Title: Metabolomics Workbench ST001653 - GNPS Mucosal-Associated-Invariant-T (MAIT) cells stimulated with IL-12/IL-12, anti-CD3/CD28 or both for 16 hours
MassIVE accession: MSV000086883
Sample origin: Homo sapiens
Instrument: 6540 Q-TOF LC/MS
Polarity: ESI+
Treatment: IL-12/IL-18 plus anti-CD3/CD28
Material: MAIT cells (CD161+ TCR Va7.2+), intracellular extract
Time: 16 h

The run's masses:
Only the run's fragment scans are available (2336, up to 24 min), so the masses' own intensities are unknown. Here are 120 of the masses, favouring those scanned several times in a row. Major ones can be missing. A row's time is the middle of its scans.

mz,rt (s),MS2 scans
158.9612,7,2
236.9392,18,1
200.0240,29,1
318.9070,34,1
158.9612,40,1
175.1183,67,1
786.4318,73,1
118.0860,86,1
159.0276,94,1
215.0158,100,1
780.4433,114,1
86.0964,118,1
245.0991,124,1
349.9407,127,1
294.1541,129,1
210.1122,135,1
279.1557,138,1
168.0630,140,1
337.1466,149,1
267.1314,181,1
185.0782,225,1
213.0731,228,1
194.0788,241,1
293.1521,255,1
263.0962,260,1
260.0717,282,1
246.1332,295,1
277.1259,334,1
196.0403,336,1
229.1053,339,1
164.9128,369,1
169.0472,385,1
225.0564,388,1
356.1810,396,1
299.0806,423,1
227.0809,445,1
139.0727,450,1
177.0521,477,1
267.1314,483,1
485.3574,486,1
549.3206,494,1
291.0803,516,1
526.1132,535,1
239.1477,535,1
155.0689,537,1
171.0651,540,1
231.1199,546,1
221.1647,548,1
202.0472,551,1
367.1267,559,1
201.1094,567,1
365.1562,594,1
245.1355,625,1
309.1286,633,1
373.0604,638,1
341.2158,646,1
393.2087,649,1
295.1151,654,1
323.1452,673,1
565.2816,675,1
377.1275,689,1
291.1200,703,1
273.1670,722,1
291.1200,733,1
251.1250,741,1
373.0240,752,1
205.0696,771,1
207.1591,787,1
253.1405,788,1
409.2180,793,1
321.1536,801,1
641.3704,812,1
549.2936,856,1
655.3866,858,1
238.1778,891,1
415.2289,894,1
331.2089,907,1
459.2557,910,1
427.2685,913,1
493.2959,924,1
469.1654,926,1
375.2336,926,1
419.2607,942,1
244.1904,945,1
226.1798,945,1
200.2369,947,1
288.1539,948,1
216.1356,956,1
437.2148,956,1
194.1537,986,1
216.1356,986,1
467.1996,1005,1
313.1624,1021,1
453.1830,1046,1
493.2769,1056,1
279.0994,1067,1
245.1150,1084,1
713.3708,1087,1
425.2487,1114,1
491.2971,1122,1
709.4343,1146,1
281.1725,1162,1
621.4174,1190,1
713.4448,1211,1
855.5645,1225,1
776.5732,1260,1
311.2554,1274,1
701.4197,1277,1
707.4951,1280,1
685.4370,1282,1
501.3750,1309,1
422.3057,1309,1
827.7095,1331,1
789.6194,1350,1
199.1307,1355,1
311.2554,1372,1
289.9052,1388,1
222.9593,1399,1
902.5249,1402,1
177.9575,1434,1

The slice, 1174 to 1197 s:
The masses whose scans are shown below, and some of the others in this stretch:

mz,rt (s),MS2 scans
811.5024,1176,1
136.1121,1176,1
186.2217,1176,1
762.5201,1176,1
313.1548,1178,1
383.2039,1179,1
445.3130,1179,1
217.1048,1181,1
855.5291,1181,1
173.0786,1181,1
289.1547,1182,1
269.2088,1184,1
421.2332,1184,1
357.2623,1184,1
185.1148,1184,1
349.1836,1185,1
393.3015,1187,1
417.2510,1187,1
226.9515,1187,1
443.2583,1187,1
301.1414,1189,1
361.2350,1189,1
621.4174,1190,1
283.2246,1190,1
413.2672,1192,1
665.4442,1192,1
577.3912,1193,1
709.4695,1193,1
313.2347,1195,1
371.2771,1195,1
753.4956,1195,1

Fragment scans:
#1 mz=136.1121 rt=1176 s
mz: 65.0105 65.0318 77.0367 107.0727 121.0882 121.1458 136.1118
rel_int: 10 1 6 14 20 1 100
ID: Composition C9H14N+; not identified further. A better scan would help confirm this.
Fragment ions: 136.1118 precursor; 121.0882 C8H11N+•; 107.0727 C7H9N+•

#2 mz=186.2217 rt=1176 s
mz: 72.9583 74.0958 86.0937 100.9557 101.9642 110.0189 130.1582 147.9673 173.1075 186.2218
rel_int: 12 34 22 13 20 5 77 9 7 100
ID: Composition C12H28N+; not identified further.
Fragment ions: 186.2218 precursor; 130.1582 C8H20N+ (C4H8 lost); 74.0958 C4H12N+

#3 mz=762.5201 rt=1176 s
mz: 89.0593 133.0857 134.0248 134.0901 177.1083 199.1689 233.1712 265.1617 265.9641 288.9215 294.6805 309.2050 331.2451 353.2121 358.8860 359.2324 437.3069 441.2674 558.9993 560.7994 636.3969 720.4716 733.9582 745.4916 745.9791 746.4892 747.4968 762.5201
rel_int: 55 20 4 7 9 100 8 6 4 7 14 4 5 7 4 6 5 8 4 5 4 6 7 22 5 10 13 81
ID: Ion formula probably C36H76NO15+.
Fragment ions: 762.5201 precursor; 746.4892 C35H72NO15+ (CH4 lost); 745.4916 C36H73O15+ (NH3 lost); 720.4716 C33H70NO15+ (C3H6 lost); 441.2674 C20H41O10+; 353.2121 C23H29O3+; 199.1689 C12H23O2+; 133.0857 C6H13O3+; 89.0593 C4H9O2+

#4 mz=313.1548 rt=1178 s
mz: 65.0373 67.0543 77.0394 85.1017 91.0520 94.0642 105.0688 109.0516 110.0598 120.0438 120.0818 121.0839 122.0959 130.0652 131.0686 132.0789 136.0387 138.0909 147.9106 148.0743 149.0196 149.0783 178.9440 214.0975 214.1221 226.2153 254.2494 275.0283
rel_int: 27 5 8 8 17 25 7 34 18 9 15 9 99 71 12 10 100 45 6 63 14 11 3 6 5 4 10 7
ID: Tentative: Hostavin VSU P (C18H20N2O3, [M+H]+), CCOc1ccccc1NC(=O)C(=O)Nc1ccccc1CC, or a close isomer.
Fragment ions: 138.0909 C8H12NO+; 136.0387 C7H6NO2+; 130.0652 C9H8N+; 122.0959 C8H12N+; 120.0438 C7H6NO+; 110.0598 C6H8NO+; 109.0516 C6H7NO+•; 94.0642 C6H8N+

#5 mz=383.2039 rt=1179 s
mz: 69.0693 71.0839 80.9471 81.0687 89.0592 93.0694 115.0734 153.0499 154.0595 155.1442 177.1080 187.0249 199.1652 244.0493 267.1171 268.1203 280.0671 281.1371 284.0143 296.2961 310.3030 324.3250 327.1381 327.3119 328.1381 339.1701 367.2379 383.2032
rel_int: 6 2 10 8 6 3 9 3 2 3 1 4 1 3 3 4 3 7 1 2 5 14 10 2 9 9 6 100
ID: Ion formula probably C18H32NaO7+.

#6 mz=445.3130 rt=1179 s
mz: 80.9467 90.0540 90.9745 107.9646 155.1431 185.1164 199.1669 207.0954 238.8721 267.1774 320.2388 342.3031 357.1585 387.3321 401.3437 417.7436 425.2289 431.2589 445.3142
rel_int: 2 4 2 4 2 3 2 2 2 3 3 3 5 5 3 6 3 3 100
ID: Ion formula probably C22H46NaO7+. Another ion of the same compound would help confirm this.

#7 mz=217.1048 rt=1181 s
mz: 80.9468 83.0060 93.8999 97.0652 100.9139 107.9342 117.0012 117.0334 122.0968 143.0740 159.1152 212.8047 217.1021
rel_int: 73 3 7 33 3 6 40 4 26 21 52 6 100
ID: Fragments with one fitting formula: 122.0968 C8H12N+.

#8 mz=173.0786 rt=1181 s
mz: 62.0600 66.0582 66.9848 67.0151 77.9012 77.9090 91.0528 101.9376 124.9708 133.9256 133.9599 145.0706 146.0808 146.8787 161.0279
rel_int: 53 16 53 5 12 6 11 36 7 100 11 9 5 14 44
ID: Fragments with one fitting formula: 62.0600 C2H8NO+.

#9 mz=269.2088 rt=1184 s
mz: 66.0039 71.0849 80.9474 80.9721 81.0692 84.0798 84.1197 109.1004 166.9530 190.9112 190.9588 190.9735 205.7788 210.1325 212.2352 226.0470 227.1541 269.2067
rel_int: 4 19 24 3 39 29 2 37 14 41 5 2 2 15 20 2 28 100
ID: Fragments with one fitting formula: 109.1004 C8H13+, 81.0692 C6H9+, 71.0849 C5H11+.

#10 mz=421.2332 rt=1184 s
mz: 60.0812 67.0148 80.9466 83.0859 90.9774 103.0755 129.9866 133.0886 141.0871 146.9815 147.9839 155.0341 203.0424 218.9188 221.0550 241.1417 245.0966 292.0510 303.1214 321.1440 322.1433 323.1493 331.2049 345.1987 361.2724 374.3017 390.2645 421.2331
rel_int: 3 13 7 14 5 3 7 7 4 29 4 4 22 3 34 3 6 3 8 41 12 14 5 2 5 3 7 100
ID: Tentatively Tri(butoxyethyl)phosphate, CCCCOCCOP(=O)(OCCOCCCC)OCCOCCCC (C18H39O7P, [M+Na]+).
Fragment ions: 421.2331 precursor; 331.2049 C17H32O4P+; 321.1440 C12H27NaO6P+; 241.1417 C11H22NaO4+; 221.0550 C6H15NaO5P+; 155.0341 C7H7O4+; 146.9815 C2H5NaO4P+; 103.0755 C5H11O2+; 83.0859 C6H11+; 67.0148 C2H4NaO+
Structure candidates for C18H39O7P [M+Na]+, most likely first: Tri(butoxyethyl)phosphate, CCCCOCCOP(=O)(OCCOCCCC)OCCOCCCC (68%); something else (32%)

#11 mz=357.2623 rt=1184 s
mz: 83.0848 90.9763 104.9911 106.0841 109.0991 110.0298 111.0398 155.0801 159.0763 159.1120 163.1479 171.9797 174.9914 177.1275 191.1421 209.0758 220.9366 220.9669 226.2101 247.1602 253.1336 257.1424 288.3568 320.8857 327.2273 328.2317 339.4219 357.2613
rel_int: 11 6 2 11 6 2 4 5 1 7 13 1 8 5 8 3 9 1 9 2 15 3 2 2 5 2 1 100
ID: Fragments with one fitting formula: 163.1479 C12H19+, 83.0848 C6H11+.

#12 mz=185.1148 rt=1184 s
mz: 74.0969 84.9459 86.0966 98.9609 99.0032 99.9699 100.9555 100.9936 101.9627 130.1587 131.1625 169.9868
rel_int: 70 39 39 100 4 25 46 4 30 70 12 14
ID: No annotation.

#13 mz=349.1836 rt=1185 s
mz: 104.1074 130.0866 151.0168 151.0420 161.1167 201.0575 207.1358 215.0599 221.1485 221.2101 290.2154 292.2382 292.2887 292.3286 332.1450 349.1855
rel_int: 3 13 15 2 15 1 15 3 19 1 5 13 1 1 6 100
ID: Fragments with one fitting formula: 130.0866 C6H12NO2+, 104.1074 C5H14NO+.

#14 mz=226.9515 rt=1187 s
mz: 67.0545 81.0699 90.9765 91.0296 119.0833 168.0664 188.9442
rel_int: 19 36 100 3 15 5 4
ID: Likely salt cluster ion.

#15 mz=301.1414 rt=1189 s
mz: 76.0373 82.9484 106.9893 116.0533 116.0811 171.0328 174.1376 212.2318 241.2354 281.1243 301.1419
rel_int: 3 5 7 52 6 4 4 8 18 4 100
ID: Ion formula probably C16H22NaO4+. A better scan would help confirm this.

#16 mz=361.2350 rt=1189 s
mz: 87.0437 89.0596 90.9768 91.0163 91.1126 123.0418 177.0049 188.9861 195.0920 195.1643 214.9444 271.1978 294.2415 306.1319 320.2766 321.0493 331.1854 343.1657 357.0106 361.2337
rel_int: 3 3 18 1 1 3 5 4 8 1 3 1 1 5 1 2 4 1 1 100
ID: Fragments with one fitting formula: 89.0596 C4H9O2+, 87.0437 C4H7O2+.

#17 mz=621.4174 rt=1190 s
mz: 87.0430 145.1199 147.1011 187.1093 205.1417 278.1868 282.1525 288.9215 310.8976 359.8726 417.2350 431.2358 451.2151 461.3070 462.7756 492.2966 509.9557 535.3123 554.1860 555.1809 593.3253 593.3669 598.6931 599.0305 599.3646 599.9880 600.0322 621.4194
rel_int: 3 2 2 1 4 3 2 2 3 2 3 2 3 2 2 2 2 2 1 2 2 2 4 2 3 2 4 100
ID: Ion formula probably C30H62NaO11+. Another ion of the same compound would help confirm this.

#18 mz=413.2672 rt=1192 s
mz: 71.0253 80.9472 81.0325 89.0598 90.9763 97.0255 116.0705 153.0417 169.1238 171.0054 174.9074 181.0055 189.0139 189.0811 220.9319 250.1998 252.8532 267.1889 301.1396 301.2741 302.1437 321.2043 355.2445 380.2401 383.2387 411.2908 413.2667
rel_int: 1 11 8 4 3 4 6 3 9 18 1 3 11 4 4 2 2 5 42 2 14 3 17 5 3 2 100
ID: Tentatively Diisooctyl phthalate, CC(C)CCCCCOC(=O)c1ccccc1C(=O)OCCCCCC(C)C or a related isomer (C24H38O4, [M+Na]+).

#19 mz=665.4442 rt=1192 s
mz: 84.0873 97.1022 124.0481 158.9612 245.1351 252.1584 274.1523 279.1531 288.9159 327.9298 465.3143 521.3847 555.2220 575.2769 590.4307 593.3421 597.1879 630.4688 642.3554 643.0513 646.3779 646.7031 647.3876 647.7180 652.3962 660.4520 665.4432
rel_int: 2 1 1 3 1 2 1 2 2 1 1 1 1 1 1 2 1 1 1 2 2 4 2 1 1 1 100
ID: Ion formula probably C32H66NaO12+. Another ion of the same compound would help confirm this.

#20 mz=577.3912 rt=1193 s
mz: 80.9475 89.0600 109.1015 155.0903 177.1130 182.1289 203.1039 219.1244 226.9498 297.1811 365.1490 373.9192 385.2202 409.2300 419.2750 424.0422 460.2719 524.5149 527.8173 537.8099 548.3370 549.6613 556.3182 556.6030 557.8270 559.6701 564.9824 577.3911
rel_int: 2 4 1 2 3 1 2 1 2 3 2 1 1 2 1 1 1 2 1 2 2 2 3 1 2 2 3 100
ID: Composition C28H58NaO10+; not identified further. Another ion of the same compound would help confirm this.

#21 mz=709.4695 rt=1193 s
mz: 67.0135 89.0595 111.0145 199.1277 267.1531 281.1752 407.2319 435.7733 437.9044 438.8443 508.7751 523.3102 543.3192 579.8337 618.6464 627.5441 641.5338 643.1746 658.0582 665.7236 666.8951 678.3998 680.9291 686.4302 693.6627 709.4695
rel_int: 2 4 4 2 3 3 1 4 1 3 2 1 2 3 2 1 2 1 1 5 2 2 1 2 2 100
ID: Ion formula probably C34H70NaO13+. Another ion of the same compound would help confirm this.

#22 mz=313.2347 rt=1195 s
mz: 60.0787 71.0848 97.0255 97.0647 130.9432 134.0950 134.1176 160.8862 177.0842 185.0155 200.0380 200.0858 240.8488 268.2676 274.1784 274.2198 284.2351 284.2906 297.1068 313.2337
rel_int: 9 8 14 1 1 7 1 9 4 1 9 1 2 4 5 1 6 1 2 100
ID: Fragments with one fitting formula: 134.1176 C6H16NO2+, 71.0848 C5H11+.

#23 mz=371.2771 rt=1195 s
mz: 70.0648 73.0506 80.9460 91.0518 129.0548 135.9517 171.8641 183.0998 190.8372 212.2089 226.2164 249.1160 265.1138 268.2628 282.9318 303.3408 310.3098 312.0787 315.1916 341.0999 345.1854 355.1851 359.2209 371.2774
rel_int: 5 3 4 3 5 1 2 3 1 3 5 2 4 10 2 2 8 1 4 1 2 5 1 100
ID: Fragments with one fitting formula: 129.0548 C6H9O3+, 70.0648 C4H8N+.

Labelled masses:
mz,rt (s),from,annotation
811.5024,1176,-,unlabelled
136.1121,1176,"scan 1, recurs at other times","probably C9H14N+ (perhaps background, or a peak's tail)"
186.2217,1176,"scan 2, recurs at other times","C12H28N+ (perhaps background, or a peak's tail)"
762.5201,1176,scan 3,tentatively C36H76NO15+
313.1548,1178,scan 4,"tentatively Hostavin VSU P or an isomer, C18H20N2O3 [M+H]+, usually a lab contaminant"
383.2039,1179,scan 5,tentatively C18H32NaO7+
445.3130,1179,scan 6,"tentatively C22H46NaO7+, in a PEG-type series, so probably a contaminant"
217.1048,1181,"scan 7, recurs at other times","unlabelled (perhaps background, or a peak's tail)"
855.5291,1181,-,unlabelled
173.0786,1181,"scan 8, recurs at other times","unlabelled (perhaps background, or a peak's tail)"
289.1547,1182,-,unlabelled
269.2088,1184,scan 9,unlabelled
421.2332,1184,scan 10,"tentatively Tri(butoxyethyl)phosphate, C18H39O7P [M+Na]+, usually a lab contaminant"
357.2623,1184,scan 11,unlabelled
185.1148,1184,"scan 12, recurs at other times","unlabelled (perhaps background, or a peak's tail)"
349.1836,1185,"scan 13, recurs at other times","unlabelled (perhaps background, or a peak's tail)"
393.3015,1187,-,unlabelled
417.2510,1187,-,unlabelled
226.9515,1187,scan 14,probably a salt cluster ion
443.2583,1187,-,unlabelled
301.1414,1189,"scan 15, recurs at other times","tentatively C16H22NaO4+ (perhaps background, or a peak's tail)"
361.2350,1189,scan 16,unlabelled
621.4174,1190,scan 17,"tentatively C30H62NaO11+, in a PEG-type series, so probably a contaminant"
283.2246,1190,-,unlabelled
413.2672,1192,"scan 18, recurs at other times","tentatively Diisooctyl phthalate or an isomer, C24H38O4 [M+Na]+, usually a lab contaminant (perhaps background, or a peak's tail)"
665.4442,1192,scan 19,"tentatively C32H66NaO12+, in a PEG-type series, so probably a contaminant"
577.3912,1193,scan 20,"probably C28H58NaO10+, in a PEG-type series, so probably a contaminant"
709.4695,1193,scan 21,"tentatively C34H70NaO13+, in a PEG-type series, so probably a contaminant"
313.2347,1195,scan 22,unlabelled
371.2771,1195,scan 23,unlabelled
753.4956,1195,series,"probably a PEG-type polymer or detergent, in a series 44.026 Da apart in neutral mass"